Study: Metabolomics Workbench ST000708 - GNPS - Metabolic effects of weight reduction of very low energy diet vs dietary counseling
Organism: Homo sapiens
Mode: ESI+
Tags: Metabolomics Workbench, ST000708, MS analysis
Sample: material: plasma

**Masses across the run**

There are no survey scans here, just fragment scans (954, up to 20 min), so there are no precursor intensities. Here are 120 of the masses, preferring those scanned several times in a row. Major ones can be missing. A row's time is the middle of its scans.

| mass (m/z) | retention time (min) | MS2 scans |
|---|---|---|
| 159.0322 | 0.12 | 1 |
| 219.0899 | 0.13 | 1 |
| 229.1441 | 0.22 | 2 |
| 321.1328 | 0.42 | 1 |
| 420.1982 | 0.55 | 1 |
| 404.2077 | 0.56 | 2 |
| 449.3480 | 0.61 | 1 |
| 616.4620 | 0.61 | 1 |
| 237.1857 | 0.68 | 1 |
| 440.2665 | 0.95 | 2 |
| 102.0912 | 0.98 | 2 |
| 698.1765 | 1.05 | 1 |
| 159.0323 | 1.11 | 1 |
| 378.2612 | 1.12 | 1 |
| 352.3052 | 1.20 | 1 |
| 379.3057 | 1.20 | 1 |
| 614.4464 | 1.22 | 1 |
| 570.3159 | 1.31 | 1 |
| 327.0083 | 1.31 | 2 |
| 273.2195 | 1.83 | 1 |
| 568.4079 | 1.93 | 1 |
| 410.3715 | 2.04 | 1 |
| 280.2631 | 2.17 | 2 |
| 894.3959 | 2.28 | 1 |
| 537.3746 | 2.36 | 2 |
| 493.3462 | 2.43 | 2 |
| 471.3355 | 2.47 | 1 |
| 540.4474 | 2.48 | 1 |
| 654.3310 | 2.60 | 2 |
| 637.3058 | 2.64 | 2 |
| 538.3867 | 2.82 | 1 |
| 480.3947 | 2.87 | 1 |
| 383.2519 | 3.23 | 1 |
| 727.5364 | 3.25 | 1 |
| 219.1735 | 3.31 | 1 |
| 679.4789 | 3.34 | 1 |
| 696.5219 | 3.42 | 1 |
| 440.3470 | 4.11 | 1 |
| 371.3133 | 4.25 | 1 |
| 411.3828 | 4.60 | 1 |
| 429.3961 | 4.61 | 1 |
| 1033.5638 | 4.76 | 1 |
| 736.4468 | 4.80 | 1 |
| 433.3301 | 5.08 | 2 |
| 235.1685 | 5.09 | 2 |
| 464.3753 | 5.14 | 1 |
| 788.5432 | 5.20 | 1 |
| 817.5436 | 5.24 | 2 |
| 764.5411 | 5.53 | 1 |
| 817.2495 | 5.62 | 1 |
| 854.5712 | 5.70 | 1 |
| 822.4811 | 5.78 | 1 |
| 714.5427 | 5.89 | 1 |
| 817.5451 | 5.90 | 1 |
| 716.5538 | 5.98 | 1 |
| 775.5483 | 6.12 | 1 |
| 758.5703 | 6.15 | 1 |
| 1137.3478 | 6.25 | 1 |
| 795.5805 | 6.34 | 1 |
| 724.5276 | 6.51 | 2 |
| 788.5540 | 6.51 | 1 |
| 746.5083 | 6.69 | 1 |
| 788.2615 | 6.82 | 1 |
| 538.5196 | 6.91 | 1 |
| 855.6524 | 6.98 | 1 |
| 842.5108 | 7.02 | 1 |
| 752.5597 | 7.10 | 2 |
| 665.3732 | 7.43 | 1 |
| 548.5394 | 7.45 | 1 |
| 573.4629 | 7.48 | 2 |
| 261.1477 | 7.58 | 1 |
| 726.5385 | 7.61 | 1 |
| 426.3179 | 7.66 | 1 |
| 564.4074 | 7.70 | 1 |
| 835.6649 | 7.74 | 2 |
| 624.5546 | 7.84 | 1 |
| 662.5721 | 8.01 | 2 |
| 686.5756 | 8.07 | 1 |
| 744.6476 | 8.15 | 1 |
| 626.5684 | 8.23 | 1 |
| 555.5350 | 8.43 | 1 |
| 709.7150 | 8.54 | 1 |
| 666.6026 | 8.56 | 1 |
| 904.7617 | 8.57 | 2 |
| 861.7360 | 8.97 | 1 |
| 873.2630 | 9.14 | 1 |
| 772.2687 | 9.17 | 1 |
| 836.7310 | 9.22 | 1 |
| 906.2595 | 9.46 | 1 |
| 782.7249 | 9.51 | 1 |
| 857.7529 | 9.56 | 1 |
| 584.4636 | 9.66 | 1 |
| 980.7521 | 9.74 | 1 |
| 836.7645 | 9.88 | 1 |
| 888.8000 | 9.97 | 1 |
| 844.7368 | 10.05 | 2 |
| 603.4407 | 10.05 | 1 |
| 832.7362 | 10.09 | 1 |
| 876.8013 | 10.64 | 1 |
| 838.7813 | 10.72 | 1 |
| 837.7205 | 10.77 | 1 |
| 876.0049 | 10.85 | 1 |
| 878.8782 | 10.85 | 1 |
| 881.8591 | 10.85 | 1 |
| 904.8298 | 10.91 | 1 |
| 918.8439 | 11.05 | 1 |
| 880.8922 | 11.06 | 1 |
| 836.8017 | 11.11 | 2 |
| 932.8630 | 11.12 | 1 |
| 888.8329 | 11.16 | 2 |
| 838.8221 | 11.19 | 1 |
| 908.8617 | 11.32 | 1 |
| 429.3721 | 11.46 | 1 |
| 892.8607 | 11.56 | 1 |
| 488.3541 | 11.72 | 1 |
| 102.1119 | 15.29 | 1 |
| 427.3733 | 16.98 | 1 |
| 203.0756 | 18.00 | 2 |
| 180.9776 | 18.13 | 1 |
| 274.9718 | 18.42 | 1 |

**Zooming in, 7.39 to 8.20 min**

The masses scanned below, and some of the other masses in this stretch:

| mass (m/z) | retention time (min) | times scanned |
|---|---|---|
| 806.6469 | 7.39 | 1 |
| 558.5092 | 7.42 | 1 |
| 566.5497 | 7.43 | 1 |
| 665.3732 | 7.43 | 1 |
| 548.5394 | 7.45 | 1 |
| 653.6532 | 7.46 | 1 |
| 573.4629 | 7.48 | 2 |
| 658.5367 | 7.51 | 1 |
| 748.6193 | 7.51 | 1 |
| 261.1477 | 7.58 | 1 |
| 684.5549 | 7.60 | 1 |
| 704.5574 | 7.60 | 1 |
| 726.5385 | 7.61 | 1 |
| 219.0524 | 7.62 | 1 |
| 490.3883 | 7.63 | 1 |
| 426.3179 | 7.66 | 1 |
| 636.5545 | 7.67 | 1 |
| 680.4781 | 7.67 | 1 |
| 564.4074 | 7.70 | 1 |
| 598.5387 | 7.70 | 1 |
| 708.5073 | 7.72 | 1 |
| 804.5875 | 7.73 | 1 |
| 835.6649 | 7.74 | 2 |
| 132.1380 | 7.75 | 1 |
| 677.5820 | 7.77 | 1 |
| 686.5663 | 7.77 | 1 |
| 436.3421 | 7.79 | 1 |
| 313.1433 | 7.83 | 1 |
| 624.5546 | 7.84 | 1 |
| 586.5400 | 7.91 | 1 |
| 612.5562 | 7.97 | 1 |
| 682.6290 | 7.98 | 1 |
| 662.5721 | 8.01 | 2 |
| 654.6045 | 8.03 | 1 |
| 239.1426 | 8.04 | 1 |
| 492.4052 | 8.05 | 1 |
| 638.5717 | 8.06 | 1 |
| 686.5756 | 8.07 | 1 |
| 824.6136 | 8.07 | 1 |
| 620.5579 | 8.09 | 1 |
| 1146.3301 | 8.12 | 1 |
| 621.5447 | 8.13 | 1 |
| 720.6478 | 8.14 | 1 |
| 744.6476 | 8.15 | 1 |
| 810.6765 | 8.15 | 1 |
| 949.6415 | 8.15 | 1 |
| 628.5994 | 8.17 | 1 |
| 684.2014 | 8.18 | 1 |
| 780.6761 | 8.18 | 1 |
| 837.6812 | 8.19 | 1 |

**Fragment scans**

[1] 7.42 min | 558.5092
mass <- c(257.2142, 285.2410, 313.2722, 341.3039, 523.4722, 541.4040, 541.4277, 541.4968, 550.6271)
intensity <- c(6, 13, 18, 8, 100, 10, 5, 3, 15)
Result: Best ion formula, uncertain: C33H68NO5+.
Annotated peaks:
  m/z 285.2410 C17H33O3+
  m/z 313.2722 C19H37O3+
  m/z 341.3039 C21H41O3+
  m/z 523.4722 C33H63O4+

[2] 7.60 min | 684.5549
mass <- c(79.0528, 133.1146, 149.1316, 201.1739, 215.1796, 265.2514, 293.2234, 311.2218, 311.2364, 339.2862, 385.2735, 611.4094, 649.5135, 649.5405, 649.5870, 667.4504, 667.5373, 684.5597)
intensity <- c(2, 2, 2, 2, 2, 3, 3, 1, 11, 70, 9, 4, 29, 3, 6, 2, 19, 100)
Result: Level 3: DG 18:1_22:6 | C43H70O5 | [M+NH4]+.
Annotated peaks:
  m/z 265.2514 C18H33O+
  m/z 311.2364 C22H31O+
  m/z 385.2735 C25H37O3+
  m/z 684.5597 precursor

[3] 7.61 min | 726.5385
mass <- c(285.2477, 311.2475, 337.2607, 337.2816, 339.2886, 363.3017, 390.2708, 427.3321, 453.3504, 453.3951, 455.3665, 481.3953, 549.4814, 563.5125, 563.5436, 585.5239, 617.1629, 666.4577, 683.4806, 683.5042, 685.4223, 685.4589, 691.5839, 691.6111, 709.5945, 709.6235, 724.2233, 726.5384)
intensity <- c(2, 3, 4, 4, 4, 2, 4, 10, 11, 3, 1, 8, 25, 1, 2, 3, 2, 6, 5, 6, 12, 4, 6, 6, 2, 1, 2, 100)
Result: Lipid PE O-34:1 (C39H78NO7P, [M+Na]+); chains and positions are not fixed. This ion alone may not settle the call. Estimated probability 0.93.
Annotated peaks:
  m/z 453.3504 C27H50O3P+
  m/z 453.3951 C28H53O4+
  m/z 455.3665 C27H52O3P+
  m/z 726.5384 precursor

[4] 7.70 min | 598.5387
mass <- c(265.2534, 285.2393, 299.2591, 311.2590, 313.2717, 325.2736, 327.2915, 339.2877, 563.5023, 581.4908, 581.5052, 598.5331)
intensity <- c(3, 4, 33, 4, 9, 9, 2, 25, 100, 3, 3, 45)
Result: Level 3: DG 33:1 | C36H68O5 | [M+NH4]+.
Annotated peaks:
  m/z 299.2591 C18H35O3+
  m/z 311.2590 C19H35O3+
  m/z 313.2717 C19H37O3+
  m/z 325.2736 C20H37O3+
  m/z 339.2877 C21H39O3+
  m/z 563.5023 C36H67O4+
  m/z 598.5331 precursor

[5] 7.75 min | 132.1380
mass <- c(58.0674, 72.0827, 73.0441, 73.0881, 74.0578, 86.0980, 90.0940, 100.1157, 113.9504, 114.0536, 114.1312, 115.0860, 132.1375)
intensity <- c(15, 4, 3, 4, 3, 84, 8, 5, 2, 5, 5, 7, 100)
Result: Best ion formula, uncertain: C7H18NO+. The call may need more than this one scan.

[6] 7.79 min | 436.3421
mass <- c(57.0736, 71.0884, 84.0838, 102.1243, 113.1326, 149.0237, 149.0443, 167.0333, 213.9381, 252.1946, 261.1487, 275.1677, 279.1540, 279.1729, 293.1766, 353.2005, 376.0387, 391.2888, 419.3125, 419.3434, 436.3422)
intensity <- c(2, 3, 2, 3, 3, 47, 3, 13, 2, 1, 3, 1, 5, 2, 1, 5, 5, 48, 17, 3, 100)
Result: Best ion formula, uncertain: C26H46NO4+. The call may need more than this one scan.

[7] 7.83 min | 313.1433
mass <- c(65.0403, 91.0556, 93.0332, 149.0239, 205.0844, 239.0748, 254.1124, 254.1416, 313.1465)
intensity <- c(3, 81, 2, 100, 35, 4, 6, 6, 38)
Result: Ion formula C19H21O4+; adduct and structure open. A better scan would help confirm this.

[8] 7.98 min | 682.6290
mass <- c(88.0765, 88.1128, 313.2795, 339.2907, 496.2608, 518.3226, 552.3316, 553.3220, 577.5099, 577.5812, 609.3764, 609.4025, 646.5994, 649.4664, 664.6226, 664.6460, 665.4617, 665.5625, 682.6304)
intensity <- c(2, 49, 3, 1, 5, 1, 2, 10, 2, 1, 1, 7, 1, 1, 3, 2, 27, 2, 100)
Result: Ion C42H84NO5+, likely [M+H]+ of C42H83NO5; structure open. Estimated probability 0.94.
Annotated peaks:
  m/z 88.0765 C4H10NO+
  m/z 88.1128 C5H14N+
  m/z 664.6226 C42H82NO4+
  m/z 682.6304 precursor

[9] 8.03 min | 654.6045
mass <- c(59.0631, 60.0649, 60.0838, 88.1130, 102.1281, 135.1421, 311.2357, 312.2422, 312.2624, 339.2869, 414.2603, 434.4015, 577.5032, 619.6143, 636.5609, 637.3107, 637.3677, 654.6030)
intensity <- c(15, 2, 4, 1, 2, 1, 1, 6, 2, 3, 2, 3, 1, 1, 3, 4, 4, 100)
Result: By mass alone: 102.1281 C6H16N+, 88.1130 C5H14N+.

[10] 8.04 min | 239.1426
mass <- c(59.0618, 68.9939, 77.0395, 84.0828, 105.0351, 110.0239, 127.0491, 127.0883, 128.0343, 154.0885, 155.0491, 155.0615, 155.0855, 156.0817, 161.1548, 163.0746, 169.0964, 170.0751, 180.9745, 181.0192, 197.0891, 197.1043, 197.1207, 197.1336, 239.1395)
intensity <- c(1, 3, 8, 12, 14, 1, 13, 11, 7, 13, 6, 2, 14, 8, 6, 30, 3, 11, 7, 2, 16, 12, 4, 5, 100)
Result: By mass alone: 155.0855 C12H11+, 77.0395 C6H5+.

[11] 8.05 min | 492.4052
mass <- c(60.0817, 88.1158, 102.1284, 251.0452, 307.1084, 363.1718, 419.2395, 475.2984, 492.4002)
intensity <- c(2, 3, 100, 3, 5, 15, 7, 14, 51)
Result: By mass alone: 102.1284 C6H16N+. Tentative formulas, best first: C30H54NO4+ 0.20.

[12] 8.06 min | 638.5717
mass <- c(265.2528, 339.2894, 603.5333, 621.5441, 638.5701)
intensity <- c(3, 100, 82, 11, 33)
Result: Level 3: DG 18:1_18:1 | C39H72O5 | [M+NH4]+. Chain lengths come from the fragments; sn-positions and double-bond positions are open.
Annotated peaks:
  m/z 339.2894 C21H39O3+
  m/z 603.5333 C39H71O4+
  m/z 621.5441 C39H73O5+
  m/z 638.5701 precursor

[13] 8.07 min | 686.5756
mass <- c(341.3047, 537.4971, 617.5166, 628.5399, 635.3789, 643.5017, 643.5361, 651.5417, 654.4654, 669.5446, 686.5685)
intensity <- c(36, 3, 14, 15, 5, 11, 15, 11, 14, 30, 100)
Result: Reads as inorganic or metal-containing ion. Estimated probability 0.65.

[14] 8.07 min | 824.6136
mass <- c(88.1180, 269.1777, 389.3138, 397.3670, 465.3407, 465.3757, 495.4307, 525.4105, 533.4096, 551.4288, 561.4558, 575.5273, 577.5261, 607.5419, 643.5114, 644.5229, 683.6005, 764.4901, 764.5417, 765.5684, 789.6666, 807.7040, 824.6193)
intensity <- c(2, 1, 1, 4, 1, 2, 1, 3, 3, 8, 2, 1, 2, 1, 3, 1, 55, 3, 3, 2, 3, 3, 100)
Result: Level 3: PE 42:4 | C47H86NO8P | [M+H]+. Sum composition; the individual chains are not resolved.
Annotated peaks:
  m/z 397.3670 C25H49O3+
  m/z 533.4096 C33H58O3P+
  m/z 683.6005 C45H79O4+
  m/z 824.6193 precursor

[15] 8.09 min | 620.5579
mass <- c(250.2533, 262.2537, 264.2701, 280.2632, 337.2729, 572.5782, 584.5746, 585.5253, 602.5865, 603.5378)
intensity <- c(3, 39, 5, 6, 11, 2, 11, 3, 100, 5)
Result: Ion formula C39H74NO4+; adduct and structure open. Much of the strong signal is not assigned to this ion.

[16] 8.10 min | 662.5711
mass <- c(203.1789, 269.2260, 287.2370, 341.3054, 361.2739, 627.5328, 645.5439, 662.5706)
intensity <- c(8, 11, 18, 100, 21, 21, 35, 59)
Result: [M+NH4]+ of DG 18:0_20:4, C41H72O5 (rule-based lipid annotation).
Annotated peaks:
  m/z 203.1789 C15H23+
  m/z 269.2260 C20H29+
  m/z 287.2370 C20H31O+
  m/z 341.3054 C21H41O3+
  m/z 361.2739 C23H37O3+
  m/z 627.5328 C41H71O4+
  m/z 645.5439 C41H73O5+
  m/z 662.5706 precursor

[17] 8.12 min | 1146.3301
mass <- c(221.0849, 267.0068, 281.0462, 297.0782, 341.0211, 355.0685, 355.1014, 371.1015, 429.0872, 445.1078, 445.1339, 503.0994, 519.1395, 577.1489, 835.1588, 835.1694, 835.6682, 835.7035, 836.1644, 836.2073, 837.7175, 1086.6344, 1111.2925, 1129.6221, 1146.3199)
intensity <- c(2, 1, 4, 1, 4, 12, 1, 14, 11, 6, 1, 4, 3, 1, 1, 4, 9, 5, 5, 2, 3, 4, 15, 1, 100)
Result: Reads as siloxane background ion. A better scan would help confirm this. Estimated probability 0.93.

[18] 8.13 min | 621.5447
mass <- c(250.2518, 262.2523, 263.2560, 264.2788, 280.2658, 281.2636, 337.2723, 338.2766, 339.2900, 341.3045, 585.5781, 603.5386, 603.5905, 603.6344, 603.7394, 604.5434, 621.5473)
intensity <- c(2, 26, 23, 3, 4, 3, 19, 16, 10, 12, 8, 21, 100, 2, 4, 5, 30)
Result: Comes out with scan 12, and the two masses fit one molecule, C39H72O5, as [M+NH4]+ there and [M+H]+ here. The ion is then C39H73O5+.

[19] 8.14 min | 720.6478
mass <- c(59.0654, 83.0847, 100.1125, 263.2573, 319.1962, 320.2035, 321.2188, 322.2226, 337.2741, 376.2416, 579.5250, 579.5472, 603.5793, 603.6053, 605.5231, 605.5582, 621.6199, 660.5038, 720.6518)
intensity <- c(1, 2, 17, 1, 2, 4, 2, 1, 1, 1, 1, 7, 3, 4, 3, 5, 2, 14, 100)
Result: Best ion formula, uncertain: C45H86NO5+. A better scan would help confirm this.

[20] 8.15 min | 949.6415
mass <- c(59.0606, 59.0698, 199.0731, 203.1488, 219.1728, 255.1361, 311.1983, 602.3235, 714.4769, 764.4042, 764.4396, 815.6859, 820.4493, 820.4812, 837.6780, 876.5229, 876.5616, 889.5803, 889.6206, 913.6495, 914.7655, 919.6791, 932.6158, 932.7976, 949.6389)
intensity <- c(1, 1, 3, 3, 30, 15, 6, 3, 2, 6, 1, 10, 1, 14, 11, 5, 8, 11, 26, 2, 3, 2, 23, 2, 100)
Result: Precursor loses NH3 to 932.6158, C2H4O2 to 889.6206.

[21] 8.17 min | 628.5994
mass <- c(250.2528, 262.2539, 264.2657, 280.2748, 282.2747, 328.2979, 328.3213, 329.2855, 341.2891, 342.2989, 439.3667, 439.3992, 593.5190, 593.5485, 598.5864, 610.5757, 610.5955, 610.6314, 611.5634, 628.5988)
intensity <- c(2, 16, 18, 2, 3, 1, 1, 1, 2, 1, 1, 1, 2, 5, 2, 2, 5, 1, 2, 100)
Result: Ion formula C42H78NO2+; adduct and structure open. A better scan would help confirm this.

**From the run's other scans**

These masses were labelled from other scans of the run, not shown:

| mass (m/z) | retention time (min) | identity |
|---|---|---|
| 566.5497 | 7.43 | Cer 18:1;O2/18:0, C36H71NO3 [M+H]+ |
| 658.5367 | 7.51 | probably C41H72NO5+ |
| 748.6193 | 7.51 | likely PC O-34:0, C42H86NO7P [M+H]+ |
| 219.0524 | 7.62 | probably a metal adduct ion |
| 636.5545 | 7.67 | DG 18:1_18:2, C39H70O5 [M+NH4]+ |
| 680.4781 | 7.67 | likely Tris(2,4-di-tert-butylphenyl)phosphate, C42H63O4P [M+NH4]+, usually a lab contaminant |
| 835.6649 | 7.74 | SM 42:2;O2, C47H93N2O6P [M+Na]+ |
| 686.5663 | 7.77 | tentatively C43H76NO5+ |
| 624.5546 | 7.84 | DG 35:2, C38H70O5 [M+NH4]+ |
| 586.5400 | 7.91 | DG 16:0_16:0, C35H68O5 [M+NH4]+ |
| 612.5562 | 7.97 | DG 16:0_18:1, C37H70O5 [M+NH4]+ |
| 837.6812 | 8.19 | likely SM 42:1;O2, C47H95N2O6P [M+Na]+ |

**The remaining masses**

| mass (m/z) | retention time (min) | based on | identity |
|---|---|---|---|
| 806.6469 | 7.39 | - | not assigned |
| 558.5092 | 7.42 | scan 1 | tentatively C33H68NO5+ |
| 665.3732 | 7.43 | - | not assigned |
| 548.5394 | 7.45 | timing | probably [M+H-H2O]+ of the molecule that gives 566.5497 (Cer 18:1;O2/18:0) |
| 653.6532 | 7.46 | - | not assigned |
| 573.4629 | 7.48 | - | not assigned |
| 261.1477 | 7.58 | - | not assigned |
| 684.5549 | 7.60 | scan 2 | DG 18:1_22:6, C43H70O5 [M+NH4]+ |
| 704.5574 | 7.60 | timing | probably [M+H]+ of the molecule that gives 726.5385 (likely PE O-34:1) |
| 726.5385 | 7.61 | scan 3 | likely PE O-34:1, C39H78NO7P [M+Na]+ |
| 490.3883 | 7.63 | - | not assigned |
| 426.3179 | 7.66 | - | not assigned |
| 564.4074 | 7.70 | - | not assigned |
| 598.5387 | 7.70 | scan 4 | DG 33:1, C36H68O5 [M+NH4]+ |
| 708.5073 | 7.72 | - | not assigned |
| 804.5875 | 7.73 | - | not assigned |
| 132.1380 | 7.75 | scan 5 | tentatively C7H18NO+ |
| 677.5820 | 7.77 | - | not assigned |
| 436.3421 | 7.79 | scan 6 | tentatively C26H46NO4+ |
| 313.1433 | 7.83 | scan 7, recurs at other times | probably C19H21O4+ (perhaps background, or a peak's tail) |
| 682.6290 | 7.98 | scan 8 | probably C42H83NO5 [M+H]+ |
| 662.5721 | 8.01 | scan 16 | DG 18:0_20:4, C41H72O5 [M+NH4]+ |
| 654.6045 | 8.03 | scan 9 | not assigned |
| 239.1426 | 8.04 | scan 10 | not assigned |
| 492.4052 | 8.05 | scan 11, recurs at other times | not assigned (perhaps background, or a peak's tail) |
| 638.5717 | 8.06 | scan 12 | DG 18:1_18:1, C39H72O5 [M+NH4]+ |
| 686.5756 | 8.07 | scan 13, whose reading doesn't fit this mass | not assigned |
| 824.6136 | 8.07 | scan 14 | PE 42:4, C47H86NO8P [M+H]+ |
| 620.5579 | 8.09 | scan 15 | probably C39H74NO4+ (the spectrum may be mixed) |
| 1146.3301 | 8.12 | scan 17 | probably a siloxane background ion |
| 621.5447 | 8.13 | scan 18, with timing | probably [M+H]+ of the molecule that gives 638.5717 (DG 18:1_18:1) |
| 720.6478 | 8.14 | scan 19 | tentatively C45H86NO5+ |
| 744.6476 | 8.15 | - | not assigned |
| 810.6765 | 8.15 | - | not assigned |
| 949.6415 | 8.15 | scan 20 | not assigned |
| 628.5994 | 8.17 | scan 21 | probably C42H78NO2+ |
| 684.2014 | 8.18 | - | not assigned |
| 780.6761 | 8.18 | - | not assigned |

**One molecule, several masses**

- At 7.43 min, 2 masses probably come from one molecule, Cer 18:1;O2/18:0 (C36H71NO3): 566.5497 [M+H]+ and 548.5394 [M+H-H2O]+.
- At 7.61 min, 2 masses probably come from one molecule, likely PE O-34:1 (C39H78NO7P): 726.5385 [M+Na]+ and 704.5574 [M+H]+.
- At 8.06 min, 2 masses probably come from one molecule, DG 18:1_18:1 (C39H72O5): 638.5717 [M+NH4]+ and 621.5447 [M+H]+.